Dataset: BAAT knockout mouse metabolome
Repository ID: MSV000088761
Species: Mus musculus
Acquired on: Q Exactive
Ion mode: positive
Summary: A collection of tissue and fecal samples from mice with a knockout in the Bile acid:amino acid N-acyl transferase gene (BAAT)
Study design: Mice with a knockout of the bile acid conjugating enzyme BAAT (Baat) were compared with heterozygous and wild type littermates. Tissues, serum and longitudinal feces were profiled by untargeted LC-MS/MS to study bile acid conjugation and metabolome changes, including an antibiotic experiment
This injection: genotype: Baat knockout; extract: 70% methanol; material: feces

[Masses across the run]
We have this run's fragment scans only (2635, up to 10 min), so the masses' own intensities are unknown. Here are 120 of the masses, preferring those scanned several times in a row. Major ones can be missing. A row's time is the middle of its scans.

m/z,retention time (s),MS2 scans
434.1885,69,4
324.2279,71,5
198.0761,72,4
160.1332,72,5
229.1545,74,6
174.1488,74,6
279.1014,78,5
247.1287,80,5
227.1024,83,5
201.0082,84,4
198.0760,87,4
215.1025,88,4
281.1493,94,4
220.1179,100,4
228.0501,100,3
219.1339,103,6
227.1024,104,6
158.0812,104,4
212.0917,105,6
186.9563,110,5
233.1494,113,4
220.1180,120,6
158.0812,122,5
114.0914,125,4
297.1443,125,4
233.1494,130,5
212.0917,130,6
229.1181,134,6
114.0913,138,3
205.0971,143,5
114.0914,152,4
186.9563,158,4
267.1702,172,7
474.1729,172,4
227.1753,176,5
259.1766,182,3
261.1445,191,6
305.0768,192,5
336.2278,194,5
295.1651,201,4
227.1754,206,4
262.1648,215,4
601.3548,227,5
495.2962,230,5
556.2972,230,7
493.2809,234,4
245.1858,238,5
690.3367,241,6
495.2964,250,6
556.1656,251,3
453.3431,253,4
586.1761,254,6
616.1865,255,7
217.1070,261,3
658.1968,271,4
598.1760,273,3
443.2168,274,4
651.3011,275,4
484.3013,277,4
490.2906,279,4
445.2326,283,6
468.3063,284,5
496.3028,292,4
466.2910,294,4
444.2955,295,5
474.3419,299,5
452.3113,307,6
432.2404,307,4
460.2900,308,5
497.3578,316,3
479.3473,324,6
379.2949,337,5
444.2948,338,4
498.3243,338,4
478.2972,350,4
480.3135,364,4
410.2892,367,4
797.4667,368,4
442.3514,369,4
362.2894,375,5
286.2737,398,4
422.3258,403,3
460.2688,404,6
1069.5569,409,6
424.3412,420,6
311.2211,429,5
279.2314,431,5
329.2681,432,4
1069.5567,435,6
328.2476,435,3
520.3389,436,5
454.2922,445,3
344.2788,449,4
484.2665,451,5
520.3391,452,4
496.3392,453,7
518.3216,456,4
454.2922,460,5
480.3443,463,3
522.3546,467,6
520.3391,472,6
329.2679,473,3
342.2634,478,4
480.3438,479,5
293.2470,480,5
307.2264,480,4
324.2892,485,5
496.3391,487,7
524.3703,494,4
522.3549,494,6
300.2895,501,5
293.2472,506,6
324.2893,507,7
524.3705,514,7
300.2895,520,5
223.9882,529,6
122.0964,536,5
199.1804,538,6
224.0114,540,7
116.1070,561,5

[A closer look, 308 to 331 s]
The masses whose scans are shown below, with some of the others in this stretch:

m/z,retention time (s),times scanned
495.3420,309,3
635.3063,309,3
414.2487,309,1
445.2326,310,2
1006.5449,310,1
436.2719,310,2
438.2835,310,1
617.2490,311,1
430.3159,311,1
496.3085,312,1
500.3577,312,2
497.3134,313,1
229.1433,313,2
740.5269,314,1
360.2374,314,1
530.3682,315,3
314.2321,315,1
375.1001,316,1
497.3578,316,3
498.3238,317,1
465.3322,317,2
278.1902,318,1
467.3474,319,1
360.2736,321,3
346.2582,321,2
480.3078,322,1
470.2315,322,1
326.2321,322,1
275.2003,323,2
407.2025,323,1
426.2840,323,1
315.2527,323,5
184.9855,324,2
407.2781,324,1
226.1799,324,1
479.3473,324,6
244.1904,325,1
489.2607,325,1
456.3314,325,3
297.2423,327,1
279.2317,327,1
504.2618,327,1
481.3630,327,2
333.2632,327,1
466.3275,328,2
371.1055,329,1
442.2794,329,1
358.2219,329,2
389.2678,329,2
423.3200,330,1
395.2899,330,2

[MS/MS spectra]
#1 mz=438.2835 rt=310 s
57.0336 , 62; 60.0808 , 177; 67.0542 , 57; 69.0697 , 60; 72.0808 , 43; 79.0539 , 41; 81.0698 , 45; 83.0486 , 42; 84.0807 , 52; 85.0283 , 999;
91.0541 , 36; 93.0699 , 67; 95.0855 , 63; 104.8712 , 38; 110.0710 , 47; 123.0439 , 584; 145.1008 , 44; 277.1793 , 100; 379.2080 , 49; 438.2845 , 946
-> Lipid: CAR 17:4;O2 (C24H39NO6, [M+H]+).
Peak assignments:
- 57.0336: C3H5O+
- 60.0808: C3H10N+
- 67.0542: C5H7+
- 69.0697: C5H9+
- 72.0808: C4H10N+
- 79.0539: C6H7+
- 81.0698: C6H9+
- 83.0486: C5H7O+
- 84.0807: C5H10N+
- 85.0283: C4H5O2+
- 93.0699: C7H9+
- 95.0855: C7H11+
- 123.0439: C7H7O2+
- 145.1008: C11H13+
- 277.1793: C17H25O3+
- 438.2845: precursor

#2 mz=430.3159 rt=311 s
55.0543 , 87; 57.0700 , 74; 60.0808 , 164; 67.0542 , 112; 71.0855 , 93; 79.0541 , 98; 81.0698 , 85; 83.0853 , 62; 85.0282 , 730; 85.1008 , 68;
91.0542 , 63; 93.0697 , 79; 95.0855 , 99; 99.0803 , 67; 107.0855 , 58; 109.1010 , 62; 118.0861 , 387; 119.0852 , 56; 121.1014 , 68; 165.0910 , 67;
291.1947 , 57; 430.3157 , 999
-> Fragments are those of a acylcarnitine. Mass fits CAR 16:1;O2, C23H43NO6, as [M+H]+. Only the carbons, unsaturation and extra oxygens of the chain are known.
Peak assignments:
- 55.0543: C4H7+
- 57.0700: C4H9+
- 60.0808: C3H10N+
- 67.0542: C5H7+
- 71.0855: C5H11+
- 79.0541: C6H7+
- 81.0698: C6H9+
- 83.0853: C6H11+
- 85.0282: C4H5O2+
- 85.1008: C6H13+
- 91.0542: C7H7+
- 93.0697: C7H9+
- 95.0855: C7H11+
- 99.0803: C6H11O+
- 107.0855: C8H11+
- 109.1010: C8H13+
- 118.0861: C5H12NO2+
- 119.0852: C9H11+
- 121.1014: C9H13+
- 165.0910: C10H13O2+
- 430.3157: precursor

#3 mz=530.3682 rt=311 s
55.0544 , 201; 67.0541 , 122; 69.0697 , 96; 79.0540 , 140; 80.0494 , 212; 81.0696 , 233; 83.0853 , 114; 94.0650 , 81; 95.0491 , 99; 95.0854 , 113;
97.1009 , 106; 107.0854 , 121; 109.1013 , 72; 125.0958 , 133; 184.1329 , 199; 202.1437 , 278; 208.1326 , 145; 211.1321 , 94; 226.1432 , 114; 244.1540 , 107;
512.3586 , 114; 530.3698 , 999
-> Best ion formula, uncertain: C28H52NO8+.
Peak assignments:
- 55.0544: C4H7+
- 67.0541: C5H7+
- 69.0697: C5H9+
- 79.0540: C6H7+
- 80.0494: C5H6N+
- 81.0696: C6H9+
- 83.0853: C6H11+
- 94.0650: C6H8N+
- 95.0491: C6H7O+
- 95.0854: C7H11+
- 97.1009: C7H13+
- 107.0854: C8H11+
- 109.1013: C8H13+
- 125.0958: C8H13O+
- 184.1329: C10H18NO2+
- 202.1437: C10H20NO3+
- 208.1326: C12H18NO2+
- 211.1321: C12H19O3+
- 226.1432: C12H20NO3+
- 244.1540: C12H22NO4+
- 512.3586: C28H50NO7+
- 530.3698: precursor

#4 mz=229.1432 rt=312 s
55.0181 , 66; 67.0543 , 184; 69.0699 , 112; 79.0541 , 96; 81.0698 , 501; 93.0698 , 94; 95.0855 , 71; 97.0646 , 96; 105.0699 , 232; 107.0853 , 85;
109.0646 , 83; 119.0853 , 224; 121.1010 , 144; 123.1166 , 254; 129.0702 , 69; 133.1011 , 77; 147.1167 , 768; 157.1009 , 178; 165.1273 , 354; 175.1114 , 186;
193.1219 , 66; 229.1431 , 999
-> C12H20O4, seen as [M+H]+: FA 12:2;O2. Only the carbons, unsaturation and extra oxygens of the chain are known. Compound class: fatty acid.
Peak assignments:
- 55.0181: C3H3O+
- 67.0543: C5H7+
- 69.0699: C5H9+
- 79.0541: C6H7+
- 81.0698: C6H9+
- 93.0698: C7H9+
- 95.0855: C7H11+
- 97.0646: C6H9O+
- 105.0699: C8H9+
- 107.0853: C8H11+
- 109.0646: C7H9O+
- 119.0853: C9H11+
- 121.1010: C9H13+
- 123.1166: C9H15+
- 129.0702: C10H9+
- 133.1011: C10H13+
- 147.1167: C11H15+
- 157.1009: C12H13+
- 165.1273: C11H17O+
- 175.1114: C12H15O+
- 193.1219: C12H17O2+
- 229.1431: precursor

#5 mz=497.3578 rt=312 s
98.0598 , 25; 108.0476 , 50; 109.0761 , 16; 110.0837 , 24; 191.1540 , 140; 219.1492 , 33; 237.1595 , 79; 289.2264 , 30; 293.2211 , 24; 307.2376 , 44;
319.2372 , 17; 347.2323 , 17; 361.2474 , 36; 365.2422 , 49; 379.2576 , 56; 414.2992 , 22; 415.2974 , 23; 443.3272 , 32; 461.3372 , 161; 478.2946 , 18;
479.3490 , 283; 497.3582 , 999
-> Likely formula C27H48N2O6 ([M+H]+, ion C27H49N2O6+).
Peak assignments:
- 98.0598: C5H8NO+
- 109.0761: C6H9N2+
- 191.1540: C12H19N2+
- 219.1492: C13H19N2O+
- 237.1595: C13H21N2O2+
- 289.2264: C18H29N2O+
- 293.2211: C17H29N2O2+
- 307.2376: C18H31N2O2+
- 319.2372: C19H31N2O2+
- 365.2422: C20H33N2O4+
- 379.2576: C21H35N2O4+
- 414.2992: C26H40NO3+
- 443.3272: C27H43N2O3+
- 461.3372: C27H45N2O4+
- 479.3490: C27H47N2O5+
- 497.3582: precursor

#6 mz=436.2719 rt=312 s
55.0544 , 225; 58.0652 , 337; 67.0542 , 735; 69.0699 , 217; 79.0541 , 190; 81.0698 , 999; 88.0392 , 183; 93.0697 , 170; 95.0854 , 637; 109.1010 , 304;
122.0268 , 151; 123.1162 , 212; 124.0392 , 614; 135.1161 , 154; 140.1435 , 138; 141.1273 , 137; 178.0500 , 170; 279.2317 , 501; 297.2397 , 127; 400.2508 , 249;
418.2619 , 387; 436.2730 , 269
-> Mass differences fit H2O to 418.2619, 2 H2O to 400.2508. Ranked ion formulas (unconfirmed): C21H42NO6S+ 0.55; C24H39ClN3O2+ 0.32; C23H39N3O3P+ 0.14. If right, neutral C21H41NO6S, [M+H]+. If C21H42NO6S+: peaks explained: 418.2619 C21H40NO5S+, 400.2508 C21H38NO4S+, 279.2317 C18H31O2+, 178.0500 C9H8NO3+, 141.1273 C9H17O+, 140.1435 C9H18N+, 135.1161 C10H15+, 124.0392 C6H6NO2+, 123.1162 C9H15+, 122.0268 C3H8NO2S+, 109.1010 C8H13+, 95.0854 C7H11+, 93.0697 C7H9+, 88.0392 C3H6NO2+, 81.0698 C6H9+, 79.0541 C6H7+, 69.0699 C5H9+, 67.0542 C5H7+, 58.0652 C3H8N+, 55.0544 C4H7+. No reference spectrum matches.

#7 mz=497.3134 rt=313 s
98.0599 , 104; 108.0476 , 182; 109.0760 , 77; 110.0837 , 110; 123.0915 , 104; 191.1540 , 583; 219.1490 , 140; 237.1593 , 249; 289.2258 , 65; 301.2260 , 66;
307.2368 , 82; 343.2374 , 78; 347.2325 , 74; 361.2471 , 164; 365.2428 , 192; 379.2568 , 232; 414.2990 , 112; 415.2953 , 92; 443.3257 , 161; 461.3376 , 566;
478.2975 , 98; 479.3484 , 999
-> Best ion formula, uncertain: C27H46NO5S+. The selected precursor is its M+1 isotope peak.

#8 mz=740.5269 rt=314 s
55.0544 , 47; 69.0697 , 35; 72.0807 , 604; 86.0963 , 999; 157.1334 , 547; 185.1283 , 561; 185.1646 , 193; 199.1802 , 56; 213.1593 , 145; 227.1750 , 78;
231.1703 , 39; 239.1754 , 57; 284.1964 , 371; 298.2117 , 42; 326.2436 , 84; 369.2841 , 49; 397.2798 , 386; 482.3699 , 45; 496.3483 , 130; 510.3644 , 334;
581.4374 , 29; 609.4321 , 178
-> Likely formula C37H69N7O8 ([M+H]+, ion C37H70N7O8+). Class: Carboxylic acids and derivatives.
Peak assignments:
- 55.0544: C4H7+
- 72.0807: C4H10N+
- 86.0963: C5H12N+
- 157.1334: C8H17N2O+
- 185.1283: C9H17N2O2+
- 185.1646: C10H21N2O+
- 199.1802: C11H23N2O+
- 213.1593: C11H21N2O2+
- 227.1750: C12H23N2O2+
- 239.1754: C13H23N2O2+
- 284.1964: C14H26N3O3+
- 298.2117: C15H28N3O3+
- 326.2436: C17H32N3O3+
- 496.3483: C25H46N5O5+
- 510.3644: C26H48N5O5+
- 609.4321: C31H57N6O6+

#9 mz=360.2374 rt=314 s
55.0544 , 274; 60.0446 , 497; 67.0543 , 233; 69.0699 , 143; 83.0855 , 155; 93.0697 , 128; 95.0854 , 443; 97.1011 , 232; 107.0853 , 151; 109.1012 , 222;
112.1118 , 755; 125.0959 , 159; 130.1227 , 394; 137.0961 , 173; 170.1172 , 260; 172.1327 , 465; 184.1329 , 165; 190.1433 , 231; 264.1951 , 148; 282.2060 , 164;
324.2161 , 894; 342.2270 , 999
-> Likely formula C18H33NO6 ([M+H]+, ion C18H34NO6+).
Peak assignments:
- 55.0544: C4H7+
- 60.0446: C2H6NO+
- 67.0543: C5H7+
- 69.0699: C5H9+
- 83.0855: C6H11+
- 93.0697: C7H9+
- 95.0854: C7H11+
- 97.1011: C7H13+
- 107.0853: C8H11+
- 109.1012: C8H13+
- 112.1118: C7H14N+
- 125.0959: C8H13O+
- 130.1227: C7H16NO+
- 137.0961: C9H13O+
- 170.1172: C9H16NO2+
- 172.1327: C9H18NO2+
- 184.1329: C10H18NO2+
- 190.1433: C9H20NO3+
- 264.1951: C16H26NO2+
- 282.2060: C16H28NO3+
- 324.2161: C18H30NO4+
- 342.2270: C18H32NO5+

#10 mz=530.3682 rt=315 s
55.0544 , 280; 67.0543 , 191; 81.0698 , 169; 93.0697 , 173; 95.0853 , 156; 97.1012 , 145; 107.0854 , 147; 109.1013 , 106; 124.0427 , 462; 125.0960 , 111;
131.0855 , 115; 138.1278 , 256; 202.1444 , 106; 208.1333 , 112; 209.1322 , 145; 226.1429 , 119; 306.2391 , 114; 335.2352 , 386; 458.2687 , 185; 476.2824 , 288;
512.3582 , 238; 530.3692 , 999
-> Best ion formula, uncertain: C28H52NO8+. This scan alone may not settle the call.
Peak assignments:
- 55.0544: C4H7+
- 67.0543: C5H7+
- 81.0698: C6H9+
- 93.0697: C7H9+
- 95.0853: C7H11+
- 97.1012: C7H13+
- 107.0854: C8H11+
- 109.1013: C8H13+
- 125.0960: C8H13O+
- 131.0855: C10H11+
- 138.1278: C9H16N+
- 202.1444: C10H20NO3+
- 208.1333: C12H18NO2+
- 209.1322: C16H17+
- 226.1429: C12H20NO3+
- 512.3582: C28H50NO7+
- 530.3692: precursor

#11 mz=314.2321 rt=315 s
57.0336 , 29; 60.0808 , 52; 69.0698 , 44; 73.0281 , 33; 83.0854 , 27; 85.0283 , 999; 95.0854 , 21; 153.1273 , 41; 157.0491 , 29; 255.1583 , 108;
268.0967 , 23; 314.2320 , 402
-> CAR 10:1, C17H31NO4, [M+H]+; acylcarnitine by its class-specific fragments.
Peak assignments:
- 60.0808: C3H10N+
- 69.0698: C5H9+
- 85.0283: C4H5O2+
- 153.1273: C10H17O+
- 255.1583: C14H23O4+
- 314.2320: precursor

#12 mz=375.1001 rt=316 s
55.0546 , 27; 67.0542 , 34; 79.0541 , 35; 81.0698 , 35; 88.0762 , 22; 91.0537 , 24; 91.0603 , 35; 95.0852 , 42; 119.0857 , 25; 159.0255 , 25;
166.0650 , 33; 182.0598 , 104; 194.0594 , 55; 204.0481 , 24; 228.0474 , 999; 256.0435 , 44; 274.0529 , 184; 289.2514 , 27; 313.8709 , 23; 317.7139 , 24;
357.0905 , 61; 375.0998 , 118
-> Likely formula C18H18N2O5S ([M+H]+, ion C18H19N2O5S+). Class: Carboxylic acids and derivatives.
Peak assignments:
- 95.0852: C7H11+
- 182.0598: C12H8NO+
- 194.0594: C13H8NO+
- 228.0474: C13H10NOS+
- 274.0529: C14H12NO3S+
- 357.0905: C18H17N2O4S+
- 375.0998: precursor

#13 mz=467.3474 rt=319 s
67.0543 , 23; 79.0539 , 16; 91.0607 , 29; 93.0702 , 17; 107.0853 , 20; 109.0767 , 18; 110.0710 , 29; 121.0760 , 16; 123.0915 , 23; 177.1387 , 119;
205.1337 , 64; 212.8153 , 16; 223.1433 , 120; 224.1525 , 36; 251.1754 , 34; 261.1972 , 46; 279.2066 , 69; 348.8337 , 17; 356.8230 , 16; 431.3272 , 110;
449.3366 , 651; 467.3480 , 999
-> The ion is C26H47N2O5+. Class: Fatty Acyls.
Peak assignments:
- 177.1387: C11H17N2+
- 205.1337: C12H17N2O+
- 223.1433: C12H19N2O2+
- 251.1754: C14H23N2O2+
- 279.2066: C16H27N2O2+
- 431.3272: C26H43N2O3+
- 449.3366: C26H45N2O4+
- 467.3480: precursor

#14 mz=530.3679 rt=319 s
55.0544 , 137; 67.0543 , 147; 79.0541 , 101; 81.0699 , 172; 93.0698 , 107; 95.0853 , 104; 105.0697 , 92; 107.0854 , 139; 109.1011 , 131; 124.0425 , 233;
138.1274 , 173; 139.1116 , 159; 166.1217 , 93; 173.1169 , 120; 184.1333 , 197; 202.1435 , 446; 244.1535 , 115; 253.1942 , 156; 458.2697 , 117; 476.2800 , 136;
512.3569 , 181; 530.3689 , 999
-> Best ion formula, uncertain: C28H52NO8+.
Peak assignments:
- 55.0544: C4H7+
- 67.0543: C5H7+
- 79.0541: C6H7+
- 81.0699: C6H9+
- 93.0698: C7H9+
- 95.0853: C7H11+
- 105.0697: C8H9+
- 107.0854: C8H11+
- 109.1011: C8H13+
- 138.1274: C9H16N+
- 139.1116: C9H15O+
- 166.1217: C10H16NO+
- 173.1169: C9H17O3+
- 184.1333: C10H18NO2+
- 202.1435: C10H20NO3+
- 244.1535: C12H22NO4+
- 253.1942: C19H25+
- 512.3569: C28H50NO7+
- 530.3689: precursor

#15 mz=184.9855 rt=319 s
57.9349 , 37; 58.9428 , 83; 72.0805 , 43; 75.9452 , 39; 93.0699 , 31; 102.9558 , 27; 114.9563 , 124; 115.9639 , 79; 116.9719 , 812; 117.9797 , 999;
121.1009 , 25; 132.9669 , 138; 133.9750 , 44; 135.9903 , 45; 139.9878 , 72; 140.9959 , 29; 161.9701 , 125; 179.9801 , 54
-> Likely inorganic or metal-containing ion.

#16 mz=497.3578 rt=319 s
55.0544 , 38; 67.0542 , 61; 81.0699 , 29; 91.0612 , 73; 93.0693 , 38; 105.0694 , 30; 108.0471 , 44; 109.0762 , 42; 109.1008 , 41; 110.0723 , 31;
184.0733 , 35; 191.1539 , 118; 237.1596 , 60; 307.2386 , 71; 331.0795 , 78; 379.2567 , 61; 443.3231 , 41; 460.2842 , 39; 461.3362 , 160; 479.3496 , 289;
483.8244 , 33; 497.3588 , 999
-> Likely formula C27H48N2O6 ([M+H]+, ion C27H49N2O6+).
Peak assignments:
- 55.0544: C4H7+
- 67.0542: C5H7+
- 81.0699: C6H9+
- 93.0693: C7H9+
- 105.0694: C8H9+
- 109.0762: C6H9N2+
- 109.1008: C8H13+
- 191.1539: C12H19N2+
- 237.1596: C13H21N2O2+
- 307.2386: C18H31N2O2+
- 461.3362: C27H45N2O4+
- 497.3588: precursor

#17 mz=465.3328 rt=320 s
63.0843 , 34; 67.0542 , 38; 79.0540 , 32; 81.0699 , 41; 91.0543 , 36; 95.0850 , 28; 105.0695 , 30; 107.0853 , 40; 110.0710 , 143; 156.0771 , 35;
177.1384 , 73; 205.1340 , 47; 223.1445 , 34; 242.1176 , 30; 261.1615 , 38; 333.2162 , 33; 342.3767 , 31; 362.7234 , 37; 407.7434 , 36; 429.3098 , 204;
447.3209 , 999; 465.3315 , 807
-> Ranked ion formulas (unconfirmed): C26H45N2O5+ 0.51. If right, neutral C26H44N2O5, [M+H]+. If C26H45N2O5+: fragment formulas: 447.3209 C26H43N2O4+, 429.3098 C26H41N2O3+, 205.1340 C12H17N2O+, 177.1384 C11H17N2+, 81.0699 C6H9+. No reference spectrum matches. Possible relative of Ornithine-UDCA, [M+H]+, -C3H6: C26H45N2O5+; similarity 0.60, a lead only.

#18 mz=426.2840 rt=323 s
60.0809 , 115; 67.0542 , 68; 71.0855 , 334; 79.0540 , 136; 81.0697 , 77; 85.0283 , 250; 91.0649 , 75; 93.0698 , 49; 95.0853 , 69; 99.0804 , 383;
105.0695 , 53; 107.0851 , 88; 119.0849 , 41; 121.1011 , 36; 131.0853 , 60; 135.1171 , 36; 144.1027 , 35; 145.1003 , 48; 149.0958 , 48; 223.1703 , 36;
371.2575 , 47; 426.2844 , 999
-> [M+H]+ of CAR 16:3;O2, C23H39NO6 (rule-based lipid annotation).
Peak assignments:
- 60.0809: C3H10N+
- 67.0542: C5H7+
- 71.0855: C5H11+
- 79.0540: C6H7+
- 81.0697: C6H9+
- 85.0283: C4H5O2+
- 93.0698: C7H9+
- 95.0853: C7H11+
- 99.0804: C6H11O+
- 105.0695: C8H9+
- 107.0851: C8H11+
- 119.0849: C9H11+
- 121.1011: C9H13+
- 131.0853: C10H11+
- 135.1171: C10H15+
- 144.1027: C7H14NO2+
- 145.1003: C11H13+
- 149.0958: C10H13O+
- 426.2844: precursor

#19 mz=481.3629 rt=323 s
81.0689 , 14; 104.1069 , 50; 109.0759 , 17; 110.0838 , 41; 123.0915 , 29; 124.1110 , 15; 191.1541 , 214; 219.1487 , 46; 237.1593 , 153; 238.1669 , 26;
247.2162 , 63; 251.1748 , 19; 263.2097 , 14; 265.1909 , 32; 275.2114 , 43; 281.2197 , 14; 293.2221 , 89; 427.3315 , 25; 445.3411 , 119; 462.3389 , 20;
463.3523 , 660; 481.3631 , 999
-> The ion is C27H49N2O5+. Class: Fatty Acyls.
Peak assignments:
- 104.1069: C5H14NO+
- 123.0915: C7H11N2+
- 191.1541: C12H19N2+
- 219.1487: C13H19N2O+
- 237.1593: C13H21N2O2+
- 247.2162: C16H27N2+
- 265.1909: C15H25N2O2+
- 275.2114: C17H27N2O+
- 293.2221: C17H29N2O2+
- 445.3411: C27H45N2O3+
- 463.3523: C27H47N2O4+
- 481.3631: precursor

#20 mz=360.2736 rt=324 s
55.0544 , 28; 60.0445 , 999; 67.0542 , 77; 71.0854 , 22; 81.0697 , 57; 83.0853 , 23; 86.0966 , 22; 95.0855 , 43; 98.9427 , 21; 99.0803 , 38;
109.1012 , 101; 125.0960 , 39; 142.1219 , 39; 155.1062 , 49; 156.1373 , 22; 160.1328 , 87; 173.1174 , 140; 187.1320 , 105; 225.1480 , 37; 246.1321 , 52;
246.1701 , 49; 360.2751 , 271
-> Likely formula C19H37NO5 ([M+H]+, ion C19H38NO5+).
Peak assignments:
- 60.0445: C2H6NO+
- 67.0542: C5H7+
- 81.0697: C6H9+
- 95.0855: C7H11+
- 109.1012: C8H13+
- 155.1062: C9H15O2+
- 160.1328: C8H18NO2+
- 173.1174: C9H17O3+
- 187.1320: C10H19O3+
- 246.1701: C12H24NO4+
- 360.2751: precursor

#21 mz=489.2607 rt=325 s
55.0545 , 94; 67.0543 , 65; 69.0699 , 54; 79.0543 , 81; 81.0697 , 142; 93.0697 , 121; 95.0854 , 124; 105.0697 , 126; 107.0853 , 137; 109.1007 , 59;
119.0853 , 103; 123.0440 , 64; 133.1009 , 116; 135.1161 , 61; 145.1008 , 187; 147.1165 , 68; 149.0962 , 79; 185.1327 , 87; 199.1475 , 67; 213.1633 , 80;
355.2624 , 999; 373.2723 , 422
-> Best ion formula, uncertain: C24H42O8P+.

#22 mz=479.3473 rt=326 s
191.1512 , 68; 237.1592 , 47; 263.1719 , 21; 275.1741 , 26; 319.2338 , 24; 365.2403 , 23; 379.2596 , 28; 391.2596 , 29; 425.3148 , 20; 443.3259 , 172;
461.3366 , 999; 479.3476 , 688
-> The ion is C27H47N2O5+.
Peak assignments:
- 237.1592: C13H21N2O2+
- 443.3259: C27H43N2O3+
- 461.3366: C27H45N2O4+
- 479.3476: precursor

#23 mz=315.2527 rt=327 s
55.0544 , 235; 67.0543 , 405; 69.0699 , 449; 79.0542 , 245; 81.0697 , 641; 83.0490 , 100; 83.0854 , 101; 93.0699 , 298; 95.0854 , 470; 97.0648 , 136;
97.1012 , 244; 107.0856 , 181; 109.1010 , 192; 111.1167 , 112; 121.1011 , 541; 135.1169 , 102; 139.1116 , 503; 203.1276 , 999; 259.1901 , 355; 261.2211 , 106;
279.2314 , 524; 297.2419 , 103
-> [M+H]+ of C18H34O4, probably Dibutyl sebacate, CCCCOC(=O)CCCCCCCCC(=O)OCCCC. Class: Fatty Acyls.
Peak assignments:
- 55.0544: C4H7+
- 67.0543: C5H7+
- 69.0699: C5H9+
- 79.0542: C6H7+
- 81.0697: C6H9+
- 83.0490: C5H7O+
- 83.0854: C6H11+
- 93.0699: C7H9+
- 95.0854: C7H11+
- 97.0648: C6H9O+
- 97.1012: C7H13+
- 107.0856: C8H11+
- 109.1010: C8H13+
- 111.1167: C8H15+
- 121.1011: C9H13+
- 135.1169: C10H15+
- 139.1116: C9H15O+
- 203.1276: C10H19O4+
- 259.1901: C14H27O4+ (piece *OC(=O)CCCCCCCCC(=O)OCCCC)
- 261.2211: C18H29O+
- 279.2314: C18H31O2+
- 297.2419: C18H33O3+
Possible structures for C18H34O4 [M+H]+ (probability):
- Dibutyl sebacate, CCCCOC(=O)CCCCCCCCC(=O)OCCCC (0.88)
- not listed (0.12)

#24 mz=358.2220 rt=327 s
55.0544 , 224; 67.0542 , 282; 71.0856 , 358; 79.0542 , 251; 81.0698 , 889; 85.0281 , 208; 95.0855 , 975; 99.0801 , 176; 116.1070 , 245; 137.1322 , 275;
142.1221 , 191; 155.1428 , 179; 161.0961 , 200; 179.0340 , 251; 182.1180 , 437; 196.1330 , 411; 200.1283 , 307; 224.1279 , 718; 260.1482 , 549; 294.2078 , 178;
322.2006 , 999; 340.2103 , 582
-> The ion is C18H32NO6+.
Peak assignments:
- 55.0544: C4H7+
- 67.0542: C5H7+
- 71.0856: C5H11+
- 79.0542: C6H7+
- 81.0698: C6H9+
- 85.0281: C4H5O2+
- 95.0855: C7H11+
- 99.0801: C6H11O+
- 116.1070: C6H14NO+
- 137.1322: C10H17+
- 142.1221: C8H16NO+
- 155.1428: C10H19O+
- 161.0961: C11H13O+
- 179.0340: C9H7O4+
- 182.1180: C10H16NO2+
- 196.1330: C11H18NO2+
- 200.1283: C10H18NO3+
- 224.1279: C12H18NO3+
- 260.1482: C12H22NO5+
- 322.2006: C18H28NO4+
- 340.2103: C18H30NO5+

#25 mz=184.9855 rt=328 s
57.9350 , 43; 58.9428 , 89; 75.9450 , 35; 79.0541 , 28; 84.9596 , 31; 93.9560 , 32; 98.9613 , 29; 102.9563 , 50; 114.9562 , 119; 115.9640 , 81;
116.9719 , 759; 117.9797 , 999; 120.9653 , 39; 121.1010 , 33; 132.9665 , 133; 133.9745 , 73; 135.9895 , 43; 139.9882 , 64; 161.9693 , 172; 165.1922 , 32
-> Likely inorganic or metal-containing ion.

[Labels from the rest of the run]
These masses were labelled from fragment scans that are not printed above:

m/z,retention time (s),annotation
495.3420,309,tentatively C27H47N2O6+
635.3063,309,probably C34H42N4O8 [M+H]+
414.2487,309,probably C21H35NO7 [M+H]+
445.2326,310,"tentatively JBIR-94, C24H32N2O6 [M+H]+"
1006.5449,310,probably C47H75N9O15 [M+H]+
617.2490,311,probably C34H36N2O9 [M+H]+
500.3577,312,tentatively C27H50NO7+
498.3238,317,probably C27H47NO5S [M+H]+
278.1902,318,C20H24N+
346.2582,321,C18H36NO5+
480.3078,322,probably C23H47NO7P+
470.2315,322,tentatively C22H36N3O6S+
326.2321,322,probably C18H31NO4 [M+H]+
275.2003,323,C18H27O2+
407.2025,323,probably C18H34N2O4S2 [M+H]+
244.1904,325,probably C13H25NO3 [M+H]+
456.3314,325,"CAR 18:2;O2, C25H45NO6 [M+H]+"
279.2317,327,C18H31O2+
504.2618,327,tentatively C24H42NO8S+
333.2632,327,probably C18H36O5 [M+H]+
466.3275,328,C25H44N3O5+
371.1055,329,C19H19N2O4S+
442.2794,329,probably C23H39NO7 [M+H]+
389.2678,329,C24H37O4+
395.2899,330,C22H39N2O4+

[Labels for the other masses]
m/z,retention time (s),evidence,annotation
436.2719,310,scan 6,unlabelled
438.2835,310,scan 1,"CAR 17:4;O2, C24H39NO6 [M+H]+"
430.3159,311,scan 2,"CAR 16:1;O2, C23H43NO6 [M+H]+"
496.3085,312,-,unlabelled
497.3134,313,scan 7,perhaps an isotope peak of C27H46NO5S+
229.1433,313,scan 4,"putatively FA 12:2;O2, C12H20O4 [M+H]+"
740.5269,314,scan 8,probably C37H69N7O8 [M+H]+
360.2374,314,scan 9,probably C18H33NO6 [M+H]+
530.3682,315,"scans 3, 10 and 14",tentatively C28H52NO8+
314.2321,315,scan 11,"CAR 10:1, C17H31NO4 [M+H]+"
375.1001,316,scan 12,probably C18H18N2O5S [M+H]+
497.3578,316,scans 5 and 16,probably C27H48N2O6 [M+H]+
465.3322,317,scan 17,unlabelled
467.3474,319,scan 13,C26H47N2O5+
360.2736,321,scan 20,probably C19H37NO5 [M+H]+
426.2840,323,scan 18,"CAR 16:3;O2, C23H39NO6 [M+H]+"
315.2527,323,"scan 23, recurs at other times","likely Dibutyl sebacate, C18H34O4 [M+H]+, usually a lab contaminant (perhaps background, or a peak's tail)"
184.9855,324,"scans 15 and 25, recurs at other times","probably an inorganic or metal-containing ion (perhaps background, or a peak's tail)"
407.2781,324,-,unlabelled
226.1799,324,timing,probably [M+H-H2O]+ of the molecule that gives 244.1904 (C13H25NO3)
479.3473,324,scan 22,C27H47N2O5+
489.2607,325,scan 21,tentatively C24H42O8P+
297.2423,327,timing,probably [M+H-2H2O]+ of the molecule that gives 333.2632 (C18H36O5)
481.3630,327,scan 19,C27H49N2O5+
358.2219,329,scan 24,C18H32NO6+
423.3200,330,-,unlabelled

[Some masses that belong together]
- At 325 s, 2 masses probably come from one molecule, C13H25NO3: 244.1904 [M+H]+ and 226.1799 [M+H-H2O]+.
- At 327 s, 2 masses probably come from one molecule, C18H36O5: 333.2632 [M+H]+ and 297.2423 [M+H-2H2O]+.